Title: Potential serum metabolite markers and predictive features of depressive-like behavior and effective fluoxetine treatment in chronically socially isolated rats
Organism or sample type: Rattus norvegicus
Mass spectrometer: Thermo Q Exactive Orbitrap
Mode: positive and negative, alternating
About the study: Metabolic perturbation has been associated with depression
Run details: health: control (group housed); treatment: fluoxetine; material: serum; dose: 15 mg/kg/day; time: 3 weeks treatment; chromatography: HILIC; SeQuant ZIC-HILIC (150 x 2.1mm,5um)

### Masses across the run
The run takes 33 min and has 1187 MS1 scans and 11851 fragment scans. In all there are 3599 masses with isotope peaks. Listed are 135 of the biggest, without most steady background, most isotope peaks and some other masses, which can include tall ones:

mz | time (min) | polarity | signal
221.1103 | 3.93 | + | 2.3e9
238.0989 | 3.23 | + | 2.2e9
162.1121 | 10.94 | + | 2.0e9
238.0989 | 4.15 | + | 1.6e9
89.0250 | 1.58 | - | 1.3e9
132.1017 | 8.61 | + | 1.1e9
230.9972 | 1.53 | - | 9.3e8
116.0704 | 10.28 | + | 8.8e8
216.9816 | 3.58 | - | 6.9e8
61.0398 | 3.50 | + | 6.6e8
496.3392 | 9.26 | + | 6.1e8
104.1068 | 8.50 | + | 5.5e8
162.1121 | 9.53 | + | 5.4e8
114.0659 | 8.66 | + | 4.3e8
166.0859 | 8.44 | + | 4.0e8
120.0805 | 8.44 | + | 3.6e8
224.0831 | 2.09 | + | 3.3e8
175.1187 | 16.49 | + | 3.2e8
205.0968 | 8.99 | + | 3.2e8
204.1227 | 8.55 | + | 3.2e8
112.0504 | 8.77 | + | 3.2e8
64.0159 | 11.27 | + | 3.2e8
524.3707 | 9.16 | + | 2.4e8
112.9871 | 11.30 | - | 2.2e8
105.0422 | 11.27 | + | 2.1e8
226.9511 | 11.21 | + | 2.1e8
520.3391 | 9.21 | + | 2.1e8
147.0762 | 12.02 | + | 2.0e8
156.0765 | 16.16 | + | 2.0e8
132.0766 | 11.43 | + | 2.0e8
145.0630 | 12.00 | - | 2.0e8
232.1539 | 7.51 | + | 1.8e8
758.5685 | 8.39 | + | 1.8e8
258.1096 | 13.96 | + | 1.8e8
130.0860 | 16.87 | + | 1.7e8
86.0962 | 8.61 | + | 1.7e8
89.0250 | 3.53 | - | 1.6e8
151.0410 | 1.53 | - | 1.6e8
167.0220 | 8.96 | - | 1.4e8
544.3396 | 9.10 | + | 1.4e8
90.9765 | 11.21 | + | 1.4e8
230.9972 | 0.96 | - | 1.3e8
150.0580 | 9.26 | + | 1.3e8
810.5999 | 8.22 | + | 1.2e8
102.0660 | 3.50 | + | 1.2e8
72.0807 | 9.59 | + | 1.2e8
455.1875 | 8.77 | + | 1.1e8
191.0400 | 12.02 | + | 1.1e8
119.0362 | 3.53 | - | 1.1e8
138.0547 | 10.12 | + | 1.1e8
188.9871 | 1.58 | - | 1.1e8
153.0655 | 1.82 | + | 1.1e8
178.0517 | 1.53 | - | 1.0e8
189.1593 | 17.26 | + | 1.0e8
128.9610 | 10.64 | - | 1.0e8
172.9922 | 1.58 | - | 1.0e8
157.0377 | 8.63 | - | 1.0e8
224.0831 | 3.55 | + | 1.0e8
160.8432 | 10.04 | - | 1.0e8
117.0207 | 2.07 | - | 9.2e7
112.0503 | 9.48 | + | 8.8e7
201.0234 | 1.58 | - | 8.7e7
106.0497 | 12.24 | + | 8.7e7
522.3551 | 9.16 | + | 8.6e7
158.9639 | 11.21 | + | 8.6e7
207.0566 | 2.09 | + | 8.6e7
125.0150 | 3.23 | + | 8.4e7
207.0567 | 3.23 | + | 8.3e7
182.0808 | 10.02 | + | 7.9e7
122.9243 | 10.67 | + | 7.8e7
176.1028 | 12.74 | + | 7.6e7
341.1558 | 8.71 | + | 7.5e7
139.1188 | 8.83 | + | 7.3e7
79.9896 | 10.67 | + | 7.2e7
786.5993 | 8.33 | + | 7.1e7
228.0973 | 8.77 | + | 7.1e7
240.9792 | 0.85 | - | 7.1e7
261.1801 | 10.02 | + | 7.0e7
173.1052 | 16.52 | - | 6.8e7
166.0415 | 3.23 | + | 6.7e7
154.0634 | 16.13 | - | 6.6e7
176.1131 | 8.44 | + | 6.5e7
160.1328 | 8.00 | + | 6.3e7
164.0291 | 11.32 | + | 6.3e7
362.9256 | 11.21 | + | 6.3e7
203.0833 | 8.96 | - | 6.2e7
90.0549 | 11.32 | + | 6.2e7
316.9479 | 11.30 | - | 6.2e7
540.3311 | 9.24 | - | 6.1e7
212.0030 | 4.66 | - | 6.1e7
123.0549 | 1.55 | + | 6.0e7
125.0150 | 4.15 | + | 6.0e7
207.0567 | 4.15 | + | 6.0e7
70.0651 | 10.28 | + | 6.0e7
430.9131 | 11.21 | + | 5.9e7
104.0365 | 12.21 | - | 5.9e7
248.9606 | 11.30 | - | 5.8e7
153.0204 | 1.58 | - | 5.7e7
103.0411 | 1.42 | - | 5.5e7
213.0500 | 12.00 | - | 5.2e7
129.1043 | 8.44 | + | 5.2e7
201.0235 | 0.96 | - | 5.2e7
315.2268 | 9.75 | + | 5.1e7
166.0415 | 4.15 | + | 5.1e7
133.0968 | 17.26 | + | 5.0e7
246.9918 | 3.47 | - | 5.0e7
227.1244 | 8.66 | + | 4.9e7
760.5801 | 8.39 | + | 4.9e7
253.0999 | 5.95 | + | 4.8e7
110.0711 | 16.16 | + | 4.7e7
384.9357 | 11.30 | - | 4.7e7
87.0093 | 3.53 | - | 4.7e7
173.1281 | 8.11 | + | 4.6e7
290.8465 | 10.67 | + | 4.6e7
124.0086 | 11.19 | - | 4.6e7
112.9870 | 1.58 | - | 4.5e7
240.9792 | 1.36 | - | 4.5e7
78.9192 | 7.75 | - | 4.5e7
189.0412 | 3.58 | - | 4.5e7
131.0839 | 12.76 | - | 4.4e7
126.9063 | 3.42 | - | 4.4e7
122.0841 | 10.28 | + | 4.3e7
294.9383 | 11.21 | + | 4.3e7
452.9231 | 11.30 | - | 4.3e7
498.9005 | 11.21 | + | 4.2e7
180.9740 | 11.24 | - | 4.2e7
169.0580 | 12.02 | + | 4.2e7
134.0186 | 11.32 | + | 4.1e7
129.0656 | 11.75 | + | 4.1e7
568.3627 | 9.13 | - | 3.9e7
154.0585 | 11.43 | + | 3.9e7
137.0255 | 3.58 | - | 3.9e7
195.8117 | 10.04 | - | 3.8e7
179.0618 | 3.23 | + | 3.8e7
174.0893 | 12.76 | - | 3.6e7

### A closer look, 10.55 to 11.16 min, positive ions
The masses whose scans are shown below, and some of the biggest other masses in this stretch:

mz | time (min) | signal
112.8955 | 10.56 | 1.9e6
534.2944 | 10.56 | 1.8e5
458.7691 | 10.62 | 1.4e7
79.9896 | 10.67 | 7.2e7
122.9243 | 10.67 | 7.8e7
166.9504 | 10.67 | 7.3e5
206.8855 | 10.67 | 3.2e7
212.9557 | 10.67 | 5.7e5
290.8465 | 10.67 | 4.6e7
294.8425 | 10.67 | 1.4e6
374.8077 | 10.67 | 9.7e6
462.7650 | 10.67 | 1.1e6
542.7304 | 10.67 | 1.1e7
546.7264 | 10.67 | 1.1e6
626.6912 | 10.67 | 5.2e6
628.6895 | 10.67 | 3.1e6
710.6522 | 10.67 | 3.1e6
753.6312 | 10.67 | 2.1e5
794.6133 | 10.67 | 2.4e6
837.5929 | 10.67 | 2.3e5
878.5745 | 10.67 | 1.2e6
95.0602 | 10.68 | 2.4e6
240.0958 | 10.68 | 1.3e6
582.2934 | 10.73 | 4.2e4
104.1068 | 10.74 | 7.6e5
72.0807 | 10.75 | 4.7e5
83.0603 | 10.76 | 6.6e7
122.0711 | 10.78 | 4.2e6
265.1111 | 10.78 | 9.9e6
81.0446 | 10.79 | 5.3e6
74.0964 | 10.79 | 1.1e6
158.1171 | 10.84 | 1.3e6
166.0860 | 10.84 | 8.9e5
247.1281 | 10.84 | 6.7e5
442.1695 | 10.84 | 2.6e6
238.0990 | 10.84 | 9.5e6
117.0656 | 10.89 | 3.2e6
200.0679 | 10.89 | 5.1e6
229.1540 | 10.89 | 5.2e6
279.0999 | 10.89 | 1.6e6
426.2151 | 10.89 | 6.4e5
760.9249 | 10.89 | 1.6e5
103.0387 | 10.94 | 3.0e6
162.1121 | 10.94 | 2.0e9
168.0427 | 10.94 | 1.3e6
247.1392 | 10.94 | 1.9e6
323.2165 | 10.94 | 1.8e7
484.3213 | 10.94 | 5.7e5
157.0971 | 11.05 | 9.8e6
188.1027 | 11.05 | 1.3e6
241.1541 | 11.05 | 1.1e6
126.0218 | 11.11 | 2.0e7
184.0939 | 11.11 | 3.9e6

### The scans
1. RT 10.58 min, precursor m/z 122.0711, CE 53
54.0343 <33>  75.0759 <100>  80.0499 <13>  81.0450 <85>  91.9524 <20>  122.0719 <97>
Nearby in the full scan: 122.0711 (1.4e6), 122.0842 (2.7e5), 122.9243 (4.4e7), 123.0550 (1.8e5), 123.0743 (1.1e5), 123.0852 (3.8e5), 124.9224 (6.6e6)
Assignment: Composition C6H8N3+; not identified further. Estimated probability 1.00.
Assigned peaks: 54.0343: C3H4N+ (loss of C3H4N2); 80.0499: C5H6N+ (loss of CH2N2); 81.0450: C4H5N2+ (loss of C2H3N); 122.0719: precursor

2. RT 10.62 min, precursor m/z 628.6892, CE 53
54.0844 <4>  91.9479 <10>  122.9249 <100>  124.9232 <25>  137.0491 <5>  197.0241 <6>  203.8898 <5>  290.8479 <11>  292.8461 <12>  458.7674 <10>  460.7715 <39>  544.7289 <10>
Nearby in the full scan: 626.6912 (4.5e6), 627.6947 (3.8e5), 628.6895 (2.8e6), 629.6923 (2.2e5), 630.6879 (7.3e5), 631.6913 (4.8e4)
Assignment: Likely inorganic or metal-containing ion. Estimated probability 0.80.

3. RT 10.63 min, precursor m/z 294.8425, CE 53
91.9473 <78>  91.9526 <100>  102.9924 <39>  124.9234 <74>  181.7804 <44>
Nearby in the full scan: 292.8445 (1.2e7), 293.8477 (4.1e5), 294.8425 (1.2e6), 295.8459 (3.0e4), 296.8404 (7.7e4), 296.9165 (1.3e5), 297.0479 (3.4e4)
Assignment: Likely inorganic or metal-containing ion. Estimated probability 0.65.

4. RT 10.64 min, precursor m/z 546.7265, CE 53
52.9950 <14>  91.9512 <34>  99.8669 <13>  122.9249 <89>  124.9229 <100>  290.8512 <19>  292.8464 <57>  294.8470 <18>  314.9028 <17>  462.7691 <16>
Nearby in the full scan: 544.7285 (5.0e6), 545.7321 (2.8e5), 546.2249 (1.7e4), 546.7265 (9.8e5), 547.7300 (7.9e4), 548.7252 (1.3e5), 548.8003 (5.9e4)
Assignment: Likely inorganic or metal-containing ion. Estimated probability 0.80.

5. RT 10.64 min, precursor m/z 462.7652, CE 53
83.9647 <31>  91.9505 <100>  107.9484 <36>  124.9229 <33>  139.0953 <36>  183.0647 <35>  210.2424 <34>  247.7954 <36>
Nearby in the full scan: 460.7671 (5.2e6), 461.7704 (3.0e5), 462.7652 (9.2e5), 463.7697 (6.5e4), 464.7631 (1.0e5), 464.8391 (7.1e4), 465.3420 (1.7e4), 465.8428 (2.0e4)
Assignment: Likely inorganic or metal-containing ion. Estimated probability 0.65.

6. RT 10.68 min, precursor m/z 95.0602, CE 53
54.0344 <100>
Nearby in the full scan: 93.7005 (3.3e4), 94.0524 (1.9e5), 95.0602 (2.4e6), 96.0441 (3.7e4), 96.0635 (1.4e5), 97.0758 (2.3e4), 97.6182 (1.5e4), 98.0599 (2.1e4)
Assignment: Composition C5H7N2+; not identified further. Estimated probability 0.97.
Assigned peaks: 54.0344: C3H4N+ (loss of C2H3N)

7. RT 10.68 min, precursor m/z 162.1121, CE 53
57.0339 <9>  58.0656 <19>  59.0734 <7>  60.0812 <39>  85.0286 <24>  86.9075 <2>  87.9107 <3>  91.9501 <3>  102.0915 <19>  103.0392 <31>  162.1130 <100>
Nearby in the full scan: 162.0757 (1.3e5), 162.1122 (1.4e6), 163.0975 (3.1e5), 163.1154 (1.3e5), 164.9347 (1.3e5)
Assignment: Composition C7H16NO3+; not identified further. Estimated probability 1.00. Likely class: Organonitrogen compounds.
Assigned peaks: 57.0339: C3H5O+; 58.0656: C3H8N+; 60.0812: C3H10N+; 85.0286: C4H5O2+; 102.0915: C5H12NO+ (loss of C2H4O2); 103.0392: C4H7O3+ (loss of C3H9N); 162.1130: precursor

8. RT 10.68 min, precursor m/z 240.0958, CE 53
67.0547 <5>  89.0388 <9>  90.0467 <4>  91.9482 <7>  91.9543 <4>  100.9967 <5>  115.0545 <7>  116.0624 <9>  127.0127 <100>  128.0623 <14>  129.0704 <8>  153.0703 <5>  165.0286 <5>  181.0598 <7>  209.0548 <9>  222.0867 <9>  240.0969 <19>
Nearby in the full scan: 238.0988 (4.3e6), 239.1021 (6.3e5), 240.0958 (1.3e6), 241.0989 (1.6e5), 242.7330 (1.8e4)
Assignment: Composition C13H17ClNO+; not identified further. The selected precursor is its M+2 isotope peak.

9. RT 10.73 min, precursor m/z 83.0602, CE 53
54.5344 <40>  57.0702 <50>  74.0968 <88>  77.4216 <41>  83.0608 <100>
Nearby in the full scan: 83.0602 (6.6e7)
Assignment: Best ion formula, uncertain: C4H7N2+. Much of the strong signal is not assigned to this ion.

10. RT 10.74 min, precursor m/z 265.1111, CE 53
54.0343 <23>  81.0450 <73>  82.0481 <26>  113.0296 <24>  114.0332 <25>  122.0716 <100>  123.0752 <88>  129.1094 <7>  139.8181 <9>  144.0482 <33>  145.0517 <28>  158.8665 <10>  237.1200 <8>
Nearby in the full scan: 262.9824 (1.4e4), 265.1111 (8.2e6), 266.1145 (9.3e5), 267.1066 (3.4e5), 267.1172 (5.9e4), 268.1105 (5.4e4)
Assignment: Composition C12H17N4OS+; not identified further. Estimated probability 0.99. Likely class: Diazines.
Assigned peaks: 54.0343: C3H4N+; 81.0450: C4H5N2+; 122.0716: C6H8N3+; 144.0482: C6H10NOS+; 145.0517: C7H5N4+

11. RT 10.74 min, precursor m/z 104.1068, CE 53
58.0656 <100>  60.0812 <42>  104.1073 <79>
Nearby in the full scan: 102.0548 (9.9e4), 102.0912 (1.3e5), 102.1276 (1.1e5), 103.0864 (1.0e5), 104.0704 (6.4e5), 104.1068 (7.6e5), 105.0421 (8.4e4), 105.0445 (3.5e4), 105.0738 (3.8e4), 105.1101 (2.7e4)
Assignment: Tentatively Choline, C[N+](C)(C)CCO or a related isomer (C5H14NO, [M]+). Estimated probability 0.62. Likely class: Organonitrogen compounds.
Assigned peaks: 58.0656: C3H8N+ (loss of C2H6O); 60.0812: C3H10N+ (loss of C2H4O); 104.1073: precursor
Structure candidates for C5H14NO [M]+, most likely first: Choline, C[N+](C)(C)CCO, p=46%; not listed, p=54%

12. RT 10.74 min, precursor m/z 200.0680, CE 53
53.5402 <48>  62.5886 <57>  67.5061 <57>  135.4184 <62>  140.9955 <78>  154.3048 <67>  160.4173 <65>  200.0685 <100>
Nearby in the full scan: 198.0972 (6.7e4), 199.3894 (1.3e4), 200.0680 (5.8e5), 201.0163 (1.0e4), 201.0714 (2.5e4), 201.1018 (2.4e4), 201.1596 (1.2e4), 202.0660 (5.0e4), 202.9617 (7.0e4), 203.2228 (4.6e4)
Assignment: Elutes with scan 7, and together they fit one molecule, C7H15NO3, as [M+H]+ there and [M+K]+ here. That would make the ion C7H15KNO3+.

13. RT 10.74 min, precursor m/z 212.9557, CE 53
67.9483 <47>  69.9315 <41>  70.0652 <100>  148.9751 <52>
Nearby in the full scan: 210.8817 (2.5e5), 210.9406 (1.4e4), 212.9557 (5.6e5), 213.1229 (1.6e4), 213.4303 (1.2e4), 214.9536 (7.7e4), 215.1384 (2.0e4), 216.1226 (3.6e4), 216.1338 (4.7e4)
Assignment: Likely inorganic or metal-containing ion. Estimated probability 0.65.

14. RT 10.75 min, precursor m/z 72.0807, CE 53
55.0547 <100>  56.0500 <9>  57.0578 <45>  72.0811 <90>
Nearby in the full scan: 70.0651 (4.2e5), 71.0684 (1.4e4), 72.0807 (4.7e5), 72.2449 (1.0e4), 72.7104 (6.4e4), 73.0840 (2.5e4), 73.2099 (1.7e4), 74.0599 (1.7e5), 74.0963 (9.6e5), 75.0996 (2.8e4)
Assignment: Composition C4H10N+; not identified further. Possibly formed in the source. Estimated probability 1.00.
Assigned peaks: 55.0547: C4H7+ (loss of NH3); 56.0500: C3H6N+ (loss of CH4); 72.0811: precursor

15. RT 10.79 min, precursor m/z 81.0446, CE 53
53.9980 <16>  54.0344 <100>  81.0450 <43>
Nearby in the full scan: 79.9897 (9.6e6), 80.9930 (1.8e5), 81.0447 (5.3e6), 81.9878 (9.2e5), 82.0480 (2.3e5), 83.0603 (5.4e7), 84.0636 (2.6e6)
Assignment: Composition C4H5N2+; not identified further. Possibly formed in the source. Estimated probability 0.99.
Assigned peaks: 54.0344: C3H4N+ (loss of HCN); 81.0450: precursor

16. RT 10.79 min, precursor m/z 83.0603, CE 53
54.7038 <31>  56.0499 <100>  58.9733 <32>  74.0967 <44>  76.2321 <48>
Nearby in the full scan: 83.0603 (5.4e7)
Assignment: C4H7N2+; most likely C4H6N2 as [M+H]+. No structure assigned. Much of the strong signal is not assigned to this ion.

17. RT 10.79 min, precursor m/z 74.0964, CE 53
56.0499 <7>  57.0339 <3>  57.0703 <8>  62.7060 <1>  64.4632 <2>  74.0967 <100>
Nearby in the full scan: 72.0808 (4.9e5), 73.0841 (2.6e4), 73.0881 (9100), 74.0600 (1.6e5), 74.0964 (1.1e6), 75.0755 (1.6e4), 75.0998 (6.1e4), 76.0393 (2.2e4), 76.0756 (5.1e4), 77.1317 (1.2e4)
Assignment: Composition C4H12N+; not identified further.

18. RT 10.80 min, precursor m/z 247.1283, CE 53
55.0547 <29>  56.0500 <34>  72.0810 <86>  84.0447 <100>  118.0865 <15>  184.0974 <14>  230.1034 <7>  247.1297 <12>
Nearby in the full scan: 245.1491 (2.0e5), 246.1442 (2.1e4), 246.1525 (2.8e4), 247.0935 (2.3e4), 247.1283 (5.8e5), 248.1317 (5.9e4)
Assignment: Tentatively gamma-glutamylvaline, CC(C)C(NC(=O)CCC(N)C(=O)O)C(=O)O (C10H18N2O5, [M+H]+). Estimated probability 0.69. Likely class: Carboxylic acids and derivatives.
Assigned peaks: 55.0547: C4H7+; 56.0500: C3H6N+; 72.0810: C4H10N+; 84.0447: C4H6NO+; 118.0865: C5H12NO2+; 184.0974: C9H14NO3+ (loss of CH5NO2); 230.1034: C10H16NO5+ (loss of NH3); 247.1297: precursor
Structure candidates for C10H18N2O5 [M+H]+, most likely first: gamma-glutamylvaline, CC(C)C(NC(=O)CCC(N)C(=O)O)C(=O)O, p=69%; 2-amino-5-[[(1S)-1-carboxybutyl]amino]-5-oxopentanoic acid, CCCC(NC(=O)CCC(N)C(=O)O)C(=O)O, p=4%; not listed, p=27%

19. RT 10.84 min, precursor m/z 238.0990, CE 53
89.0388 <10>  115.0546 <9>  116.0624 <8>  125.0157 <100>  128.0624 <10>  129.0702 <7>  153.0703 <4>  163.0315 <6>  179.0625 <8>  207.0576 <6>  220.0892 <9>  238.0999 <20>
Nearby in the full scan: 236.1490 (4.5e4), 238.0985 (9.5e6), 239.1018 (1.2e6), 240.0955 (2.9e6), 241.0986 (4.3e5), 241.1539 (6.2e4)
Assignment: Level 2: Ketamine | C13H16ClNO | [M+H]+ | CNC1(c2ccccc2Cl)CCCCC1=O.
Assigned peaks: 89.0388: C7H5+; 115.0546: C9H7+; 125.0157: C7H6Cl+ chlorobenzyl; 128.0624: C10H8+•; 129.0702: C10H9+; 163.0315: C10H8Cl+ (loss of C3H9NO); 238.0999: precursor

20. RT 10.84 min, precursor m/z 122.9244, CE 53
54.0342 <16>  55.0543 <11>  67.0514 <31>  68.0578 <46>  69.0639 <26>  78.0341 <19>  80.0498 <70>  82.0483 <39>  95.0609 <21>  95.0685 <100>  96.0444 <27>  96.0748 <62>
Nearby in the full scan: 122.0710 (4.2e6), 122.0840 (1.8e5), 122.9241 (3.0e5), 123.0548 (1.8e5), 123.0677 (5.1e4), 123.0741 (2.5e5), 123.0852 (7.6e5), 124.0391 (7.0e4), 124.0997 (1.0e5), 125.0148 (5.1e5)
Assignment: Unassigned. The spectrum may be mixed.

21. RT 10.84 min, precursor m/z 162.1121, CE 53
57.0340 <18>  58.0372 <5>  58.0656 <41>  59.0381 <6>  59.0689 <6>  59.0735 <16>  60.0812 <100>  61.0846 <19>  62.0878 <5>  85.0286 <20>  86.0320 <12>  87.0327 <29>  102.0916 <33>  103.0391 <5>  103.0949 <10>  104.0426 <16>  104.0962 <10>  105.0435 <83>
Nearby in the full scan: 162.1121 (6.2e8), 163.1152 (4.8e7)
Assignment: Composition C7H16NO3+; not identified further. Estimated probability 1.00. Likely class: Organonitrogen compounds.
Assigned peaks: 57.0340: C3H5O+; 58.0656: C3H8N+; 60.0812: C3H10N+; 85.0286: C4H5O2+; 102.0916: C5H12NO+ (loss of C2H4O2); 103.0391: C4H7O3+ (loss of C3H9N)

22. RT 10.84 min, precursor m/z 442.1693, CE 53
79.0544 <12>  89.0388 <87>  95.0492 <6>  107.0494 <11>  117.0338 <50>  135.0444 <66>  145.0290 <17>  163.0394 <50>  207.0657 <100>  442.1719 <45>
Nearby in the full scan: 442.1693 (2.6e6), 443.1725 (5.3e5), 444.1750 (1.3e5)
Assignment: C20H28NO10+; most likely C20H28NO10 as [M]+. No structure assigned. Estimated probability 0.77.
Assigned peaks: 79.0544: C6H7+; 89.0388: C7H5+; 95.0492: C6H7O+; 107.0494: C7H7O+; 117.0338: C8H5O+; 135.0444: C8H7O2+; 145.0290: C9H5O2+; 163.0394: C9H7O3+; 207.0657: C11H11O4+; 442.1719: precursor
Structure candidates for C20H28NO10 [M]+, most likely first: C[N+](C)(C)CCOC(=O)C=Cc1ccc(OC2OC(C(=O)O)C(O)C(O)C2O)c(O)c1 (in silico), p=14%; C[N+](C)(C)CCOC(=O)C=Cc1ccc(O)c(OC2OC(C(=O)O)C(O)C(O)C2O)c1 (in silico), p=6%; not listed, p=80%

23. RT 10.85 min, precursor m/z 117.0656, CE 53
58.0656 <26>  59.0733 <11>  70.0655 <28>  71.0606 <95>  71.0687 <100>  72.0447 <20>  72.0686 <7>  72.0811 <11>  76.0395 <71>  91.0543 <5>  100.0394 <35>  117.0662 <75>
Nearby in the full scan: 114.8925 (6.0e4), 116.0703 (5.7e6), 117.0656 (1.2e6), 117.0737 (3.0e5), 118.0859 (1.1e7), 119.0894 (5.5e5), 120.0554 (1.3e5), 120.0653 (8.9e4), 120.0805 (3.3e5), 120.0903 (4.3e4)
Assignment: Composition C4H9N2O2+; not identified further. Estimated probability 1.00. Likely class: Carboxylic acids and derivatives.
Assigned peaks: 58.0656: C3H8N+ (loss of CHNO2); 71.0606: C3H7N2+ (loss of CH2O2); 72.0447: C3H6NO+ (loss of CH3NO); 76.0395: C2H6NO2+ (loss of C2H3N); 100.0394: C4H6NO2+ (loss of NH3); 117.0662: precursor

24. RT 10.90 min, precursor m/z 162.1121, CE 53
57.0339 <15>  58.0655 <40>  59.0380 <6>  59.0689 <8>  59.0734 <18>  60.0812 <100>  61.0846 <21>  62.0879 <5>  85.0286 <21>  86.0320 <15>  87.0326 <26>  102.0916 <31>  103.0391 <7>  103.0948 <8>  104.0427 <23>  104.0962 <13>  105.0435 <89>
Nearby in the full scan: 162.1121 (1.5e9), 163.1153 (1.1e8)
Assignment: Composition C7H16NO3+; not identified further. Estimated probability 1.00. Likely class: Organonitrogen compounds.
Assigned peaks: 57.0339: C3H5O+; 58.0655: C3H8N+; 60.0812: C3H10N+; 85.0286: C4H5O2+; 102.0916: C5H12NO+ (loss of C2H4O2); 103.0391: C4H7O3+ (loss of C3H9N)

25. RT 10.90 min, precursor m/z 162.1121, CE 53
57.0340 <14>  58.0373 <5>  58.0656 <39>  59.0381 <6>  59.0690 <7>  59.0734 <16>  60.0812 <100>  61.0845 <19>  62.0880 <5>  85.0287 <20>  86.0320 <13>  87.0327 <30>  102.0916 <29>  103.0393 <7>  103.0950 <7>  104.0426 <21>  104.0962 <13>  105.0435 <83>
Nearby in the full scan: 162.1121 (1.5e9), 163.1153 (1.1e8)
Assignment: Composition C7H16NO3+; not identified further. Estimated probability 1.00. Likely class: Organonitrogen compounds.
Assigned peaks: 57.0340: C3H5O+; 58.0656: C3H8N+; 60.0812: C3H10N+; 85.0287: C4H5O2+; 102.0916: C5H12NO+ (loss of C2H4O2); 103.0393: C4H7O3+ (loss of C3H9N)

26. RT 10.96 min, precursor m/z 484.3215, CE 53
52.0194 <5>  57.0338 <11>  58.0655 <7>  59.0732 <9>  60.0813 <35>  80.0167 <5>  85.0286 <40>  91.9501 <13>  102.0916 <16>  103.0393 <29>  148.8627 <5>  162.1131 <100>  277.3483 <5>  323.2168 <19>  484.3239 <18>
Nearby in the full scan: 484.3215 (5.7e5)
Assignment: Unassigned.

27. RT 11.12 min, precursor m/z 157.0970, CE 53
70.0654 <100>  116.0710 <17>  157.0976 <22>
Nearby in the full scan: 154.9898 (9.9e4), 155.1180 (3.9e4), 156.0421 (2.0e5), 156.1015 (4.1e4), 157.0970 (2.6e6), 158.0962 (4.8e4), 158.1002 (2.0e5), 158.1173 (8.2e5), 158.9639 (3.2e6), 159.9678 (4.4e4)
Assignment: Composition C7H13N2O2+; not identified further. Estimated probability 0.98.
Assigned peaks: 70.0654: C4H8N+ (loss of C3H5NO2); 116.0710: C5H10NO2+ (loss of C2H3N); 157.0976: precursor

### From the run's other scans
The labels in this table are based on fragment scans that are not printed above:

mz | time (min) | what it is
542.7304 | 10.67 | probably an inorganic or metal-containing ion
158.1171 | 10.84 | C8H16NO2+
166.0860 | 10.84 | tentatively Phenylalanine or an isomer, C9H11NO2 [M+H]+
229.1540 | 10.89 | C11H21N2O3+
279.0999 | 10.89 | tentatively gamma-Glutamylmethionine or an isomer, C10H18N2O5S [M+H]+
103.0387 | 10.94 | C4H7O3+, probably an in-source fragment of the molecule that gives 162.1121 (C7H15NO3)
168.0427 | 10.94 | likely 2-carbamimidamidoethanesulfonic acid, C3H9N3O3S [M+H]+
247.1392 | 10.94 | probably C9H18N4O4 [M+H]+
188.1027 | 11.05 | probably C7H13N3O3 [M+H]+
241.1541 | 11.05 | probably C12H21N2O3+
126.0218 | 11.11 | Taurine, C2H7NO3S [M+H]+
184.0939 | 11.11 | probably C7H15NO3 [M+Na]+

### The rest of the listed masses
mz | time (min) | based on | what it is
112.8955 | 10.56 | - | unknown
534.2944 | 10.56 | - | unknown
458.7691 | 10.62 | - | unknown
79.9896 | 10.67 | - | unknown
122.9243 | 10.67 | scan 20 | unknown
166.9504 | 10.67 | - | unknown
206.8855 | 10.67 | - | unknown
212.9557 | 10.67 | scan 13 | probably an inorganic or metal-containing ion
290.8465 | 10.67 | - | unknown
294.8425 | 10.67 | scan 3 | probably an inorganic or metal-containing ion
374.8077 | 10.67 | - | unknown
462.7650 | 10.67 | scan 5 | probably an inorganic or metal-containing ion
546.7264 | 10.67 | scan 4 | probably an inorganic or metal-containing ion
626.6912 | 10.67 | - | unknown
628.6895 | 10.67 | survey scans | probably an isotope peak of 626.6912
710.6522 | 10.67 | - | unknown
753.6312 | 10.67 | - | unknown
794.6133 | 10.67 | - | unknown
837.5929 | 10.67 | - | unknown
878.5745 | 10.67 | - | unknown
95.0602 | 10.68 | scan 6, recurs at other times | C5H7N2+ (perhaps background, or a peak's tail)
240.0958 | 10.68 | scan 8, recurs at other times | perhaps an isotope peak of C13H17ClNO+ (perhaps background, or a peak's tail)
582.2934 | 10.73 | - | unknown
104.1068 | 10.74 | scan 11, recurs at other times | tentatively Choline or an isomer, C5H14NO [M]+ (perhaps background, or a peak's tail)
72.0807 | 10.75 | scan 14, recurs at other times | C4H10N+ (perhaps background, or a peak's tail)
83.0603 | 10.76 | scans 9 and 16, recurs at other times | probably C4H6N2 [M+H]+ (the spectrum may be mixed) (perhaps background, or a peak's tail)
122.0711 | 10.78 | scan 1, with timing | C6H8N3+, probably an in-source fragment of the molecule that gives 265.1111 (C12H17N4OS+)
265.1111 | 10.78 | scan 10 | C12H17N4OS+
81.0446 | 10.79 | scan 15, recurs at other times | C4H5N2+ (perhaps background, or a peak's tail)
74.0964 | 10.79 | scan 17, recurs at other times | probably C4H12N+ (perhaps background, or a peak's tail)
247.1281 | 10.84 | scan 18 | tentatively gamma-glutamylvaline, C10H18N2O5 [M+H]+
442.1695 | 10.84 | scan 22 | probably C20H28NO10 [M]+
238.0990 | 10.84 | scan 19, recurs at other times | putatively Ketamine, C13H16ClNO [M+H]+ (perhaps background, or a peak's tail)
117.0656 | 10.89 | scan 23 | C4H9N2O2+
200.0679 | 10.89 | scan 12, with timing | probably [M+K]+ of the molecule that gives 162.1121 (C7H15NO3)
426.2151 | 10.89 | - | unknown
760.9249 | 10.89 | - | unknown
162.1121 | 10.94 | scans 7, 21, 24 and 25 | C7H16NO3+, which with 200.0679, 323.2165 and 103.0387 fits [M+H]+ of C7H15NO3
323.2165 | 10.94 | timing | probably [2M+H]+ of the molecule that gives 162.1121 (C7H15NO3)
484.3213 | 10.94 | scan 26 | unknown
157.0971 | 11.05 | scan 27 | C7H13N2O2+

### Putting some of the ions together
- At 10.94 min, 4 masses probably come from one molecule, C7H15NO3: 162.1121 [M+H]+, 200.0679 [M+K]+, 323.2165 [2M+H]+ and 103.0387 fragment.